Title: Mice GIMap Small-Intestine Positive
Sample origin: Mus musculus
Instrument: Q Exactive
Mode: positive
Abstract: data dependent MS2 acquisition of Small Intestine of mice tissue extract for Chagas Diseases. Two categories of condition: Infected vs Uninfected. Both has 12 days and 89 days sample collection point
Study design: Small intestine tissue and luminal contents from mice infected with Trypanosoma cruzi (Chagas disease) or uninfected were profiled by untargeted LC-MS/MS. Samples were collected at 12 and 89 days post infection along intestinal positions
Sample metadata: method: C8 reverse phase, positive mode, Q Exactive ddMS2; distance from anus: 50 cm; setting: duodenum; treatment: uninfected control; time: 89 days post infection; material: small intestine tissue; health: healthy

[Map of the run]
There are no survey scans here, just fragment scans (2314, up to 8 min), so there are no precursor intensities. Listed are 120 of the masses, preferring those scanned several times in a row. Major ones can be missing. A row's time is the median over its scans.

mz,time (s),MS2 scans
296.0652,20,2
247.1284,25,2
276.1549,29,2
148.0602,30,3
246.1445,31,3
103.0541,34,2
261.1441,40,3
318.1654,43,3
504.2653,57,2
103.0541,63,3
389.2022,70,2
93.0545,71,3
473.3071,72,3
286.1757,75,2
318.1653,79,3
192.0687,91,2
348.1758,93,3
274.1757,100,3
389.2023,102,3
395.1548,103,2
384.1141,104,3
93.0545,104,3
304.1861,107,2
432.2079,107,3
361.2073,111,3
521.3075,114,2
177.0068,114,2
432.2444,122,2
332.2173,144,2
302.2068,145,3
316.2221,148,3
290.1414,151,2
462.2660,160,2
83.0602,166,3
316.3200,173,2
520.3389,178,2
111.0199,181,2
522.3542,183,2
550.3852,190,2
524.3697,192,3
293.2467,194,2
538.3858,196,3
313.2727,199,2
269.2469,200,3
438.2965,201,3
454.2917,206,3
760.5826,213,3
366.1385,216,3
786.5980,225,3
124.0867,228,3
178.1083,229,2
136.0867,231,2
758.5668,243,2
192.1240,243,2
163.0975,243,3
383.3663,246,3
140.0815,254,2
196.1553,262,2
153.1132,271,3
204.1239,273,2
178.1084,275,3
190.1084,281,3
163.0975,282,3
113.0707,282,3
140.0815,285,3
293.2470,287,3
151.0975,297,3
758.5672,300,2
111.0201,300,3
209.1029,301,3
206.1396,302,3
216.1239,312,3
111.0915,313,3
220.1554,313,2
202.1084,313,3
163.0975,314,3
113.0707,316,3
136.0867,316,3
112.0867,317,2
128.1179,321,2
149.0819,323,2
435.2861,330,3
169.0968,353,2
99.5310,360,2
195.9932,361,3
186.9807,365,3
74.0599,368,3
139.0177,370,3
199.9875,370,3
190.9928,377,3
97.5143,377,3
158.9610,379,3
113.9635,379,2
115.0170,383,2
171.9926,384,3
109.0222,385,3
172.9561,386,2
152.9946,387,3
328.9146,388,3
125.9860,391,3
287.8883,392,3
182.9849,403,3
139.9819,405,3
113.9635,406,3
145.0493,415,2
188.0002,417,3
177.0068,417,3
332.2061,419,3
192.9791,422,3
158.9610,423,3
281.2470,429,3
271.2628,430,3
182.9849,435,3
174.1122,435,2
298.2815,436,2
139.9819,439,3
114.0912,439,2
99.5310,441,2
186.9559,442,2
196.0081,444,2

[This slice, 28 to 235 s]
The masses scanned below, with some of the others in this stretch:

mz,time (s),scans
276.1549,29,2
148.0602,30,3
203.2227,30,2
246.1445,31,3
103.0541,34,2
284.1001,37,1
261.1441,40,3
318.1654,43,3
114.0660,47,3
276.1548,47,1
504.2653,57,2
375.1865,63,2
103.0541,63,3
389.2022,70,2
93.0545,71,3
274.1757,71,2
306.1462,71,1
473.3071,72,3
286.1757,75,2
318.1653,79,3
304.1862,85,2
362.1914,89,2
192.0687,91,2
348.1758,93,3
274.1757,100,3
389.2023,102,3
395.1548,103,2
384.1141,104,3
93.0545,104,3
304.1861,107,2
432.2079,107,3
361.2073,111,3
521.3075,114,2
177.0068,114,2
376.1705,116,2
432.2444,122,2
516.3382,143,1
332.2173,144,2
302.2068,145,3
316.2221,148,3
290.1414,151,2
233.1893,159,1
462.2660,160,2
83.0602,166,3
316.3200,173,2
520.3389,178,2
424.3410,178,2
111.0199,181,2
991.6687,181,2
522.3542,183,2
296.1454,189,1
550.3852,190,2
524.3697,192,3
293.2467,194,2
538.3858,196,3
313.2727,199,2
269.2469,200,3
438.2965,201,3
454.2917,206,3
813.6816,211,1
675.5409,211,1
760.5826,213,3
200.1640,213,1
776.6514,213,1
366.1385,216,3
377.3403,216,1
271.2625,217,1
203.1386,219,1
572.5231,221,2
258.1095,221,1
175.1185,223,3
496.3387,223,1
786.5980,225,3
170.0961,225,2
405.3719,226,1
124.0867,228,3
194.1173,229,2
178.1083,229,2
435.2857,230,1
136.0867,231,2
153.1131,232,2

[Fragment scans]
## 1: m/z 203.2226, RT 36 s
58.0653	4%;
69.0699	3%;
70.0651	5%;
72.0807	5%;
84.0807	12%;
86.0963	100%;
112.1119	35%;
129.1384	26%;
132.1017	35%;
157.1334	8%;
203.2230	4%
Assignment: [M+H]+ of C10H26N4; best candidate, uncertain: Spermine, NCCCNCCCCNCCCN. Class: Organonitrogen compounds.
Structure candidates for C10H26N4 [M+H]+, most likely first:
- Spermine, NCCCNCCCCNCCCN 0.61
- not listed 0.39
Peak assignments:
- 203.2230: C10H27N4+ (precursor)
- 129.1384: C7H17N2+
- 86.0963: C5H12N+
- 84.0807: C5H10N+
- 72.0807: C4H10N+
- 70.0651: C4H8N+
- 58.0653: C3H8N+

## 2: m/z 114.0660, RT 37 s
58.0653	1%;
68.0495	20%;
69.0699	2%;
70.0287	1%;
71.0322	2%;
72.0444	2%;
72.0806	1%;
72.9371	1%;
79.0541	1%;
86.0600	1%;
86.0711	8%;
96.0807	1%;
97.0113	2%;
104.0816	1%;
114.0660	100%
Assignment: The ion is C4H8N3O+.

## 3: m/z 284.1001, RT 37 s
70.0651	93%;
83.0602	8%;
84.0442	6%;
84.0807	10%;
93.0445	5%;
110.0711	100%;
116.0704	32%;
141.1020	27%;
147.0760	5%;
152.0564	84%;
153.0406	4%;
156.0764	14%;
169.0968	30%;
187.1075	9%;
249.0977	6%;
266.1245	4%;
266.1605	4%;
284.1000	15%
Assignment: Ion formula probably C10H19KN3O4+. Another ion of the same compound would help confirm this.
Peak assignments:
- 284.1000: C10H19KN3O4+ (precursor)
- 187.1075: C8H15N2O3+
- 169.0968: C8H13N2O2+
- 156.0764: C6H10N3O2+
- 147.0760: C5H11N2O3+
- 141.1020: C7H13N2O+
- 116.0704: C5H10NO2+
- 110.0711: C5H8N3+
- 93.0445: C5H5N2+
- 84.0807: C5H10N+
- 84.0442: C4H6NO+
- 83.0602: C4H7N2+
- 70.0651: C4H8N+

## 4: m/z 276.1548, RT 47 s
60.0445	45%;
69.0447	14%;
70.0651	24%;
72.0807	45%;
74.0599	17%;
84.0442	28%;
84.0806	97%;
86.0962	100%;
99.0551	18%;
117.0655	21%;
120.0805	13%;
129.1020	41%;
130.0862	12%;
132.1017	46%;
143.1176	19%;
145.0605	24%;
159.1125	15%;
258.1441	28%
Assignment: Likely formula C11H21N3O5 ([M+H]+, ion C11H22N3O5+). Class: Carboxylic acids and derivatives. A better scan would help confirm this.
Structure candidates for C11H21N3O5 [M+H]+, most likely first:
- Ser-Gly-Ile, CCC(C)C(NC(=O)CNC(=O)C(N)CO)C(=O)O 0.12
- Ser-Gly-Leu, CC(C)CC(NC(=O)CNC(=O)C(N)CO)C(=O)O 0.11
- not listed 0.77
Peak assignments:
- 258.1441: C11H20N3O4+
- 159.1125: C7H15N2O2+
- 145.0605: C5H9N2O3+
- 143.1176: C7H15N2O+
- 132.1017: C6H14NO2+
- 130.0862: C6H12NO2+
- 129.1020: C6H13N2O+
- 120.0805: C8H10N+
- 117.0655: C4H9N2O2+
- 99.0551: C4H7N2O+
- 86.0962: C5H12N+
- 84.0806: C5H10N+
- 84.0442: C4H6NO+
- 74.0599: C3H8NO+
- 72.0807: C4H10N+
- 70.0651: C4H8N+
- 69.0447: C3H5N2+
- 60.0445: C2H6NO+

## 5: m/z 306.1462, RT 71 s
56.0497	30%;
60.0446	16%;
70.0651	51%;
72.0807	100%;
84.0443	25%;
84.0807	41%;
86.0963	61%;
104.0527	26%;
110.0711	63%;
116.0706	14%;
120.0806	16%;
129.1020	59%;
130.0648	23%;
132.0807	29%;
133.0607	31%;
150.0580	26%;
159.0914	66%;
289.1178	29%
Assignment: Ion formula probably C15H20N3O4+.
Peak assignments:
- 289.1178: C15H17N2O4+
- 159.0914: C10H11N2+
- 133.0607: C4H9N2O3+
- 132.0807: C9H10N+
- 130.0648: C9H8N+
- 129.1020: C6H13N2O+
- 120.0806: C8H10N+
- 116.0706: C5H10NO2+
- 110.0711: C5H8N3+
- 86.0963: C5H12N+
- 84.0807: C5H10N+
- 84.0443: C4H6NO+
- 72.0807: C4H10N+
- 70.0651: C4H8N+
- 60.0446: C2H6NO+
- 56.0497: C3H6N+

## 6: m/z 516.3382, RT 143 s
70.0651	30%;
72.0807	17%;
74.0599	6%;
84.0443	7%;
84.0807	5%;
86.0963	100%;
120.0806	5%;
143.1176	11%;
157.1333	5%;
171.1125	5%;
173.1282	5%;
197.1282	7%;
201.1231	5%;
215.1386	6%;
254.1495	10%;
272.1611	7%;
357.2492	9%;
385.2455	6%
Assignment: Likely formula C24H45N5O7 ([M+H]+, ion C24H46N5O7+). Class: Carboxylic acids and derivatives.
Peak assignments:
- 357.2492: C17H33N4O4+
- 254.1495: C12H20N3O3+
- 215.1386: C10H19N2O3+
- 201.1231: C9H17N2O3+
- 197.1282: C10H17N2O2+
- 173.1282: C8H17N2O2+
- 171.1125: C8H15N2O2+
- 157.1333: C8H17N2O+
- 143.1176: C7H15N2O+
- 120.0806: C8H10N+
- 86.0963: C5H12N+
- 84.0807: C5H10N+
- 84.0443: C4H6NO+
- 74.0599: C3H8NO+
- 72.0807: C4H10N+
- 70.0651: C4H8N+

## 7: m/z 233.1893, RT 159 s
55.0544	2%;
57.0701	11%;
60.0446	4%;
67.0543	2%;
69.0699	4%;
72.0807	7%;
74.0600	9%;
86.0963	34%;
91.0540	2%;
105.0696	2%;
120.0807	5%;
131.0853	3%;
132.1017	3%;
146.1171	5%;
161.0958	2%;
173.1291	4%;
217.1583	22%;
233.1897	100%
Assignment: Fragments with one fitting formula: 131.0853 C10H11+, 105.0696 C8H9+, 91.0540 C7H7+, 69.0699 C5H9+, 67.0543 C5H7+, 57.0701 C4H9+, 55.0544 C4H7+. No confident formula. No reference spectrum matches.

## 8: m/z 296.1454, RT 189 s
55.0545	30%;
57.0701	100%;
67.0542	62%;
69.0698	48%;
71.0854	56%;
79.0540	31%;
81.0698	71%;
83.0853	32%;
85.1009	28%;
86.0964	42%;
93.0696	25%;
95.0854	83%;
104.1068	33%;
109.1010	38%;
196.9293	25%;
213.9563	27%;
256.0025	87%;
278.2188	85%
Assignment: Fragments with one fitting formula: 109.1010 C8H13+, 104.1068 C5H14NO+, 95.0854 C7H11+, 93.0696 C7H9+, 86.0964 C5H12N+, 85.1009 C6H13+, 83.0853 C6H11+, 81.0698 C6H9+, 79.0540 C6H7+, 71.0854 C5H11+, 69.0698 C5H9+, 67.0542 C5H7+, 57.0701 C4H9+, 55.0545 C4H7+. Commonly read as 104.1068 (choline), though other structures fit. No confident formula. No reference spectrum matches.

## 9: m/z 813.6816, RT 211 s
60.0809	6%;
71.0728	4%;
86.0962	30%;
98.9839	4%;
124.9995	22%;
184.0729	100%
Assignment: sphingomyelin; SM 42:2;O2; C47H93N2O6P; [M+H]+. Only the total of carbons and double bonds is known.
Peak assignments:
- 184.0729: C5H15NO4P+
- 124.9995: C2H6O4P+
- 86.0962: C5H12N+
- 60.0809: C3H10N+

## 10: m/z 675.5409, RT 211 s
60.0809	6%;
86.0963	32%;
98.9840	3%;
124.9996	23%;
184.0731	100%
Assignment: [M+H]+ of SM 32:1;O2, C37H75N2O6P (rule-based lipid annotation). Sum composition; the individual chains are not resolved.
Peak assignments:
- 184.0731: C5H15NO4P+
- 124.9996: C2H6O4P+
- 86.0963: C5H12N+
- 60.0809: C3H10N+

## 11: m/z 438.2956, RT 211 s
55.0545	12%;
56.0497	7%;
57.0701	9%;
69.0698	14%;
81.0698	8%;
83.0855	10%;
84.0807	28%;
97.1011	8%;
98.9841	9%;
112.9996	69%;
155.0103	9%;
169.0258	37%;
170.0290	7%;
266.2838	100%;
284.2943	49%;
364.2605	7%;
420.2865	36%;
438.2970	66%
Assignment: [M+H]+ of C21H44NO6P. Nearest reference: LPE O-16:1; the fit is partial. Belongs to ether lysophosphatidylethanolamine.
Peak assignments:
- 438.2970: C21H45NO6P+ (precursor)
- 420.2865: C21H43NO5P+
- 364.2605: C18H39NO4P+
- 284.2943: C18H38NO+
- 266.2838: C18H36N+
- 155.0103: C3H8O5P+
- 98.9841: H4O4P+
- 97.1011: C7H13+
- 84.0807: C5H10N+
- 83.0855: C6H11+
- 81.0698: C6H9+

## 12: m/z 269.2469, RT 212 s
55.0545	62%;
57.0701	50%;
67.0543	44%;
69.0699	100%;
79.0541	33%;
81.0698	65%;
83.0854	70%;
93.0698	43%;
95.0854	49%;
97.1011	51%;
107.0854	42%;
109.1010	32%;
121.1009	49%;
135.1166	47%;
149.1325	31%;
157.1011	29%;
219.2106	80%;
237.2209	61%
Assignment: The ion is C17H33O2+. Class: Fatty Acyls.
Structure candidates for C17H34O3 [M+H-H2O]+, most likely first:
- methyl 7-hydroxyhexadecanoate, CCCCCCCCCC(O)CCCCCC(=O)OC 0.07
- methyl 10-hydroxyhexadecanoate, CCCCCCC(O)CCCCCCCCC(=O)OC 0.07
- methyl 8-hydroxyhexadecanoate, CCCCCCCCC(O)CCCCCCC(=O)OC 0.06
- methyl 6-hydroxyhexadecanoate, CCCCCCCCCCC(O)CCCCC(=O)OC 0.05
- methyl 9-hydroxyhexadecanoate, CCCCCCCC(O)CCCCCCCC(=O)OC 0.03
- not listed 0.72
Peak assignments:
- 237.2209: C16H29O+
- 219.2106: C16H27+
- 135.1166: C10H15+
- 121.1009: C9H13+
- 109.1010: C8H13+
- 107.0854: C8H11+
- 97.1011: C7H13+
- 95.0854: C7H11+
- 93.0698: C7H9+
- 83.0854: C6H11+
- 81.0698: C6H9+
- 79.0541: C6H7+
- 69.0699: C5H9+
- 67.0543: C5H7+
- 57.0701: C4H9+
- 55.0545: C4H7+

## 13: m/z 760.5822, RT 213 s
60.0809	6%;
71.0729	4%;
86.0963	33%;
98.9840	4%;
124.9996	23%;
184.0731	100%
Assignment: Level 3: PC 34:1 | C42H82NO8P | [M+H]+.
Peak assignments:
- 184.0731: C5H15NO4P+
- 124.9996: C2H6O4P+
- 86.0963: C5H12N+
- 60.0809: C3H10N+

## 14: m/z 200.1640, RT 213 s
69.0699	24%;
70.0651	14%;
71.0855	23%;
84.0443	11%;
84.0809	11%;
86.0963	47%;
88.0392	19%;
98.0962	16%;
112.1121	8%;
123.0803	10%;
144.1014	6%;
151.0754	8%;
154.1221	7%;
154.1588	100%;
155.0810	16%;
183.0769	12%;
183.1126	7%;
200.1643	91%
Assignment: The ion is C11H22NO2+. Class: Carboxylic acids and derivatives.
Peak assignments:
- 200.1643: C11H22NO2+ (precursor)
- 154.1588: C10H20N+
- 154.1221: C9H16NO+
- 144.1014: C7H14NO2+
- 123.0803: C8H11O+
- 112.1121: C7H14N+
- 98.0962: C6H12N+
- 88.0392: C3H6NO2+
- 86.0963: C5H12N+
- 84.0809: C5H10N+
- 84.0443: C4H6NO+
- 71.0855: C5H11+
- 70.0651: C4H8N+
- 69.0699: C5H9+

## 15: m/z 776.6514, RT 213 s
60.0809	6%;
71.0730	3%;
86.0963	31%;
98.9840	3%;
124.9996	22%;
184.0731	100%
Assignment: ether phosphatidylcholine; PC O-36:0; C44H90NO7P; [M+H]+. Sum composition; the individual chains are not resolved.
Peak assignments:
- 184.0731: C5H15NO4P+
- 124.9996: C2H6O4P+
- 86.0963: C5H12N+
- 60.0809: C3H10N+

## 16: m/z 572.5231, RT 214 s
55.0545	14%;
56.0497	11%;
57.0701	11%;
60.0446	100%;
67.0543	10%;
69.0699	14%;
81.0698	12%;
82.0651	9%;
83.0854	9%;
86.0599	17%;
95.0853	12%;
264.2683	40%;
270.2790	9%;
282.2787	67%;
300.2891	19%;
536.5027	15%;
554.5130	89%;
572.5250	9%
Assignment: Likely formula C34H69NO5 ([M+H]+, ion C34H70NO5+). Class: Sphingolipids.
Peak assignments:
- 572.5250: C34H70NO5+ (precursor)
- 554.5130: C34H68NO4+
- 536.5027: C34H66NO3+
- 300.2891: C18H38NO2+
- 282.2787: C18H36NO+
- 270.2790: C17H36NO+
- 264.2683: C18H34N+
- 95.0853: C7H11+
- 86.0599: C4H8NO+
- 83.0854: C6H11+
- 82.0651: C5H8N+
- 81.0698: C6H9+
- 69.0699: C5H9+
- 67.0543: C5H7+
- 60.0446: C2H6NO+
- 57.0701: C4H9+
- 56.0497: C3H6N+
- 55.0545: C4H7+

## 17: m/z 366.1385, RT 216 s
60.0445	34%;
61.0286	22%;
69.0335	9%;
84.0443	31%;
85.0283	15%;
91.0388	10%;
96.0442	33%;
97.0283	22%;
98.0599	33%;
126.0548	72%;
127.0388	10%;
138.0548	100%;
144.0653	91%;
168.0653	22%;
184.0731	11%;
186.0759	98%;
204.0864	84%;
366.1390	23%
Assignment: The ion is C14H24NO10+. Class: Organooxygen compounds.
Peak assignments:
- 366.1390: C14H24NO10+ (precursor)
- 204.0864: C8H14NO5+
- 186.0759: C8H12NO4+
- 168.0653: C8H10NO3+
- 144.0653: C6H10NO3+
- 138.0548: C7H8NO2+
- 127.0388: C6H7O3+
- 126.0548: C6H8NO2+
- 98.0599: C5H8NO+
- 97.0283: C5H5O2+
- 96.0442: C5H6NO+
- 91.0388: C3H7O3+
- 85.0283: C4H5O2+
- 84.0443: C4H6NO+
- 69.0335: C4H5O+
- 61.0286: C2H5O2+
- 60.0445: C2H6NO+

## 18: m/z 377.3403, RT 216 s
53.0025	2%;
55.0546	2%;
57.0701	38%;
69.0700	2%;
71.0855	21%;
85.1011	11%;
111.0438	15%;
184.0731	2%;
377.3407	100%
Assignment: The ion is C25H45O2+. Class: Phenols.
Peak assignments:
- 377.3407: C25H45O2+ (precursor)
- 111.0438: C6H7O2+
- 85.1011: C6H13+
- 71.0855: C5H11+
- 69.0700: C5H9+
- 57.0701: C4H9+
- 55.0546: C4H7+
- 53.0025: C3HO+

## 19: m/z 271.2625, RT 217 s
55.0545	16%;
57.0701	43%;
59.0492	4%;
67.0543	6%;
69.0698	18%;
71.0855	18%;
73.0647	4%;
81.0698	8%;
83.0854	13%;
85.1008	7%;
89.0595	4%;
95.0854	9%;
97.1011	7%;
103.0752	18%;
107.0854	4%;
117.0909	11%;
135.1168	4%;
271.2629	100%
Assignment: Likely formula C17H34O2 ([M+H]+, ion C17H35O2+). Class: Fatty Acyls.
Structure candidates for C17H34O2 [M+H]+, most likely first:
- Methyl hexadecanoate, CCCCCCCCCCCCCCCC(=O)OC 0.19
- not listed 0.81
Peak assignments:
- 271.2629: C17H35O2+ (precursor)
- 135.1168: C10H15+
- 117.0909: C6H13O2+
- 107.0854: C8H11+
- 103.0752: C5H11O2+
- 97.1011: C7H13+
- 95.0854: C7H11+
- 85.1008: C6H13+
- 83.0854: C6H11+
- 81.0698: C6H9+
- 73.0647: C4H9O+
- 71.0855: C5H11+
- 69.0698: C5H9+
- 67.0543: C5H7+
- 59.0492: C3H7O+
- 57.0701: C4H9+
- 55.0545: C4H7+

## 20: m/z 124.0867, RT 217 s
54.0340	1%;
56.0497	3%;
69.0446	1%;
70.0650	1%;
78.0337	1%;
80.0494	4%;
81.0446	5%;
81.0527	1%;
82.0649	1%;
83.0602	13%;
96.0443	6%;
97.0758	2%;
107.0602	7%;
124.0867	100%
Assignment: The ion is C6H10N3+.
Peak assignments:
- 124.0867: C6H10N3+ (precursor)
- 107.0602: C6H7N2+
- 97.0758: C5H9N2+
- 83.0602: C4H7N2+
- 82.0649: C5H8N+
- 81.0446: C4H5N2+
- 80.0494: C5H6N+
- 78.0337: C5H4N+
- 70.0650: C4H8N+
- 69.0446: C3H5N2+
- 56.0497: C3H6N+
- 54.0340: C3H4N+

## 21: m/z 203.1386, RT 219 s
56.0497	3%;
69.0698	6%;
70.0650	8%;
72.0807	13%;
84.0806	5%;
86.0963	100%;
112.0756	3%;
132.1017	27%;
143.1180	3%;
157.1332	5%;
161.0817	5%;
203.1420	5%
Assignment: Likely formula C9H18N2O3 ([M+H]+, ion C9H19N2O3+). Class: Carboxylic acids and derivatives.
Peak assignments:
- 157.1332: C8H17N2O+
- 132.1017: C6H14NO2+
- 86.0963: C5H12N+
- 84.0806: C5H10N+
- 72.0807: C4H10N+
- 70.0650: C4H8N+
- 69.0698: C5H9+

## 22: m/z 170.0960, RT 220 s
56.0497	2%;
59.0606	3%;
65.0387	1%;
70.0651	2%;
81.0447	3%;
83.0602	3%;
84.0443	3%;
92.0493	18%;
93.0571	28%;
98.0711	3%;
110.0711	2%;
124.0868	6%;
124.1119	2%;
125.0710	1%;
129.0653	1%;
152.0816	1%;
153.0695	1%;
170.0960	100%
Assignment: The ion is C12H12N+. Class: Benzene and substituted derivatives.
Peak assignments:
- 170.0960: C12H12N+ (precursor)
- 153.0695: C12H9+
- 93.0571: C6H7N+•
- 92.0493: C6H6N+
- 70.0651: C4H8N+
- 65.0387: C5H5+
- 56.0497: C3H6N+

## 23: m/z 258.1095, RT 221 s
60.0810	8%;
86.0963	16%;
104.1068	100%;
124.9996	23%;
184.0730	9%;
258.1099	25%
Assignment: The ion is C8H21NO6P+. Class: Glycerophospholipids.
Peak assignments:
- 258.1099: C8H21NO6P+ (precursor)
- 184.0730: C5H15NO4P+
- 124.9996: C2H6O4P+
- 104.1068: C5H14NO+
- 86.0963: C5H12N+
- 60.0810: C3H10N+

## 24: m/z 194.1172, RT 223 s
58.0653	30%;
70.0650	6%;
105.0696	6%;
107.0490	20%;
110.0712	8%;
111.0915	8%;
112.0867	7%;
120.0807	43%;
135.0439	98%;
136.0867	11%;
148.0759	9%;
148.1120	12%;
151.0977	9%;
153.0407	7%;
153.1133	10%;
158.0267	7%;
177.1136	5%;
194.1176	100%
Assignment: The ion is C11H16NO2+.
Peak assignments:
- 194.1176: C11H16NO2+ (precursor)
- 148.1120: C10H14N+
- 148.0759: C9H10NO+
- 135.0439: C8H7O2+
- 120.0807: C8H10N+
- 107.0490: C7H7O+
- 105.0696: C8H9+
- 70.0650: C4H8N+
- 58.0653: C3H8N+

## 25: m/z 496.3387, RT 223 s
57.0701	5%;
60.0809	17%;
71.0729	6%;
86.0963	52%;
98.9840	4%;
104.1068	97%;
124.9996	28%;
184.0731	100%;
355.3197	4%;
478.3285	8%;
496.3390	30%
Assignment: LPC 16:0, C24H50NO7P, [M+H]+; lysophosphatidylcholine by its class-specific fragments.
Peak assignments:
- 496.3390: C24H51NO7P+ (precursor)
- 478.3285: C24H49NO6P+
- 184.0731: C5H15NO4P+
- 124.9996: C2H6O4P+
- 104.1068: C5H14NO+
- 98.9840: H4O4P+
- 86.0963: C5H12N+
- 60.0809: C3H10N+
- 57.0701: C4H9+

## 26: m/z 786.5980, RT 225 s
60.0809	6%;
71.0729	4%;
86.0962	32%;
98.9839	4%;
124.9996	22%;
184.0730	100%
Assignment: PC 36:2, C44H84NO8P, [M+H]+; phosphatidylcholine by its class-specific fragments. Sum composition; the individual chains are not resolved.
Peak assignments:
- 184.0730: C5H15NO4P+
- 124.9996: C2H6O4P+
- 86.0962: C5H12N+
- 60.0809: C3H10N+

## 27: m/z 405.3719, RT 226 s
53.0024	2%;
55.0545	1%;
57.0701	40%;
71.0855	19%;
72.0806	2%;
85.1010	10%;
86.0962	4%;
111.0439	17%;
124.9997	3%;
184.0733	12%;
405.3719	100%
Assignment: Formula only (level 4): ion C27H49O2+; adduct uncertain.
Peak assignments:
- 405.3719: C27H49O2+ (precursor)
- 111.0439: C6H7O2+
- 85.1010: C6H13+
- 71.0855: C5H11+
- 57.0701: C4H9+

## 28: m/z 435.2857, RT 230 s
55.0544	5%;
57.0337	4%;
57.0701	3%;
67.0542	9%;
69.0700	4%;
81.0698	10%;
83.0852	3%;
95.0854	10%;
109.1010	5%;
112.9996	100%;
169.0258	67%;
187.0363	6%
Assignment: Likely formula C22H43O6P ([M+H]+, ion C22H44O6P+).
Structure candidates for C22H43O6P [M+H]+, most likely first:
- CCCCCCCCC=CCCCCCCC=COCC(O)COP(=O)(O)OC (in silico) 0.15
- not listed 0.85
Peak assignments:
- 187.0363: C4H12O6P+
- 169.0258: C4H10O5P+
- 112.9996: CH6O4P+
- 109.1010: C8H13+
- 95.0854: C7H11+
- 81.0698: C6H9+
- 69.0700: C5H9+
- 67.0542: C5H7+
- 57.0337: C3H5O+
- 55.0544: C4H7+

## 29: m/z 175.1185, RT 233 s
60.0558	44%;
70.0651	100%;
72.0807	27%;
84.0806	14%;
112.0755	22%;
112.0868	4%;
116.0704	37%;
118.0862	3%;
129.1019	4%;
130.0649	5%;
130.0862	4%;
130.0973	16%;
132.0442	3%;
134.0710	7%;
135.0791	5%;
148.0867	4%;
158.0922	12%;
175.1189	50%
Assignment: Likely formula C6H14N4O2 ([M+H]+, ion C6H15N4O2+). Class: Carboxylic acids and derivatives.
Structure candidates for C6H14N4O2 [M+H]+, most likely first:
- Arginine, NC(N)=NCCCC(N)C(=O)O 0.41
- not listed 0.59
Peak assignments:
- 175.1189: C6H15N4O2+ (precursor)
- 158.0922: C6H12N3O2+
- 130.0973: C5H12N3O+
- 116.0704: C5H10NO2+
- 84.0806: C5H10N+
- 72.0807: C4H10N+
- 70.0651: C4H8N+

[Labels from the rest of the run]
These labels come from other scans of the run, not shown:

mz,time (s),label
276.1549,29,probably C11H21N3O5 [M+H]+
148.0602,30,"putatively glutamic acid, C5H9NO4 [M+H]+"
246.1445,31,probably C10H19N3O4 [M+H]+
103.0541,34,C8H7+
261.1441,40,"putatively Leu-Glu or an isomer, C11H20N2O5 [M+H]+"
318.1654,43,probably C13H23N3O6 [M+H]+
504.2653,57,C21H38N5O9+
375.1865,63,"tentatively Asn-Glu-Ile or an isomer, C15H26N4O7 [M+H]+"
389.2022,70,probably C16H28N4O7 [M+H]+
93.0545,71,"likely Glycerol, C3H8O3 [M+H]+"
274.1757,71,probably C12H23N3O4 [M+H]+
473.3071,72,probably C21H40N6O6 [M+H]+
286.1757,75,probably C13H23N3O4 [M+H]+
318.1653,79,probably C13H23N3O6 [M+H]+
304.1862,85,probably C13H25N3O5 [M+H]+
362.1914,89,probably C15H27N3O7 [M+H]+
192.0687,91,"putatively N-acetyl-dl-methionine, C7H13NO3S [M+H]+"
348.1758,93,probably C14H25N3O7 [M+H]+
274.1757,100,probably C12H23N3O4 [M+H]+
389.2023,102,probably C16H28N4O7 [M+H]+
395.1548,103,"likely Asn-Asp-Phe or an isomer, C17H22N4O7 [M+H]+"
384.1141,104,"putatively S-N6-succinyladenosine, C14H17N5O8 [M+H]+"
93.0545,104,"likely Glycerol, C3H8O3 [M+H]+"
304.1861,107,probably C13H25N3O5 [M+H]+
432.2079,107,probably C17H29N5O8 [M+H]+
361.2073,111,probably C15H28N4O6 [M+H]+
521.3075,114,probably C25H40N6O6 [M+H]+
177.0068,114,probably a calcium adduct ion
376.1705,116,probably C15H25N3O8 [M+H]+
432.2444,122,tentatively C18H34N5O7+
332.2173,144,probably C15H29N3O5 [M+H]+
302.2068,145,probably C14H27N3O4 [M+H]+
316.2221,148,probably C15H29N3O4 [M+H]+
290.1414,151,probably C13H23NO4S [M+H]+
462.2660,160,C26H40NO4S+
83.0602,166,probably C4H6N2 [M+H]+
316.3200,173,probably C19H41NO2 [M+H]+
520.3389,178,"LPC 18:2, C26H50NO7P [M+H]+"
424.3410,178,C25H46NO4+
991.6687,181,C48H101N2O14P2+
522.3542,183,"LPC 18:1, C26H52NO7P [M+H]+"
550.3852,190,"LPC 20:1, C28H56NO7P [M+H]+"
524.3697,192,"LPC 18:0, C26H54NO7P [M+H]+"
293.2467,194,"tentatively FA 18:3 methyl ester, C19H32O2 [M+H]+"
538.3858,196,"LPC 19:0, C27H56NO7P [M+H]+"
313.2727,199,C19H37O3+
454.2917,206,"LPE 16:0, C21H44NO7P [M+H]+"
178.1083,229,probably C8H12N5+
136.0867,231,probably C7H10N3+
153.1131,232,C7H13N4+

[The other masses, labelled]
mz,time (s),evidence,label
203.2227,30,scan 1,"tentatively Spermine, C10H26N4 [M+H]+"
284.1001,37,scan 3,tentatively C10H19KN3O4+
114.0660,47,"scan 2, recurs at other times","probably C4H8N3O+ (perhaps background, or a peak's tail)"
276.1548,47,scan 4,probably C11H21N3O5 [M+H]+
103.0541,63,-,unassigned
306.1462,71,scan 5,tentatively C15H20N3O4+
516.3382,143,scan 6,probably C24H45N5O7 [M+H]+
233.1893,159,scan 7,unassigned
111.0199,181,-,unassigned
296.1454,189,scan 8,unassigned
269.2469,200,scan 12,C17H33O2+
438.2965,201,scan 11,"tentatively LPE O-16:1 or an isomer, C21H44NO6P [M+H]+"
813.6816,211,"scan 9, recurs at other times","SM 42:2;O2, C47H93N2O6P [M+H]+ (perhaps background, or a peak's tail)"
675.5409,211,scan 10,"SM 32:1;O2, C37H75N2O6P [M+H]+"
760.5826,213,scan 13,"PC 34:1, C42H82NO8P [M+H]+"
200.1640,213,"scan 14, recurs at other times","C11H22NO2+ (perhaps background, or a peak's tail)"
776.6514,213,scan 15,"PC O-36:0, C44H90NO7P [M+H]+"
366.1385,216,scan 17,C14H24NO10+
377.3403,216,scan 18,C25H45O2+
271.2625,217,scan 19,probably C17H34O2 [M+H]+
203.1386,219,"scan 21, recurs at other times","probably C9H18N2O3 [M+H]+ (perhaps background, or a peak's tail)"
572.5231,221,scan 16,probably C34H69NO5 [M+H]+
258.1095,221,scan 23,C8H21NO6P+
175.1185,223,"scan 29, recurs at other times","probably C6H14N4O2 [M+H]+ (perhaps background, or a peak's tail)"
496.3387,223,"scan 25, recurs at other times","LPC 16:0, C24H50NO7P [M+H]+ (perhaps background, or a peak's tail)"
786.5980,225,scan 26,"PC 36:2, C44H84NO8P [M+H]+"
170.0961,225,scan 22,C12H12N+
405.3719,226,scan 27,C27H49O2+
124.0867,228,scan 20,C6H10N3+
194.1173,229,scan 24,C11H16NO2+
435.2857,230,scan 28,probably C22H43O6P [M+H]+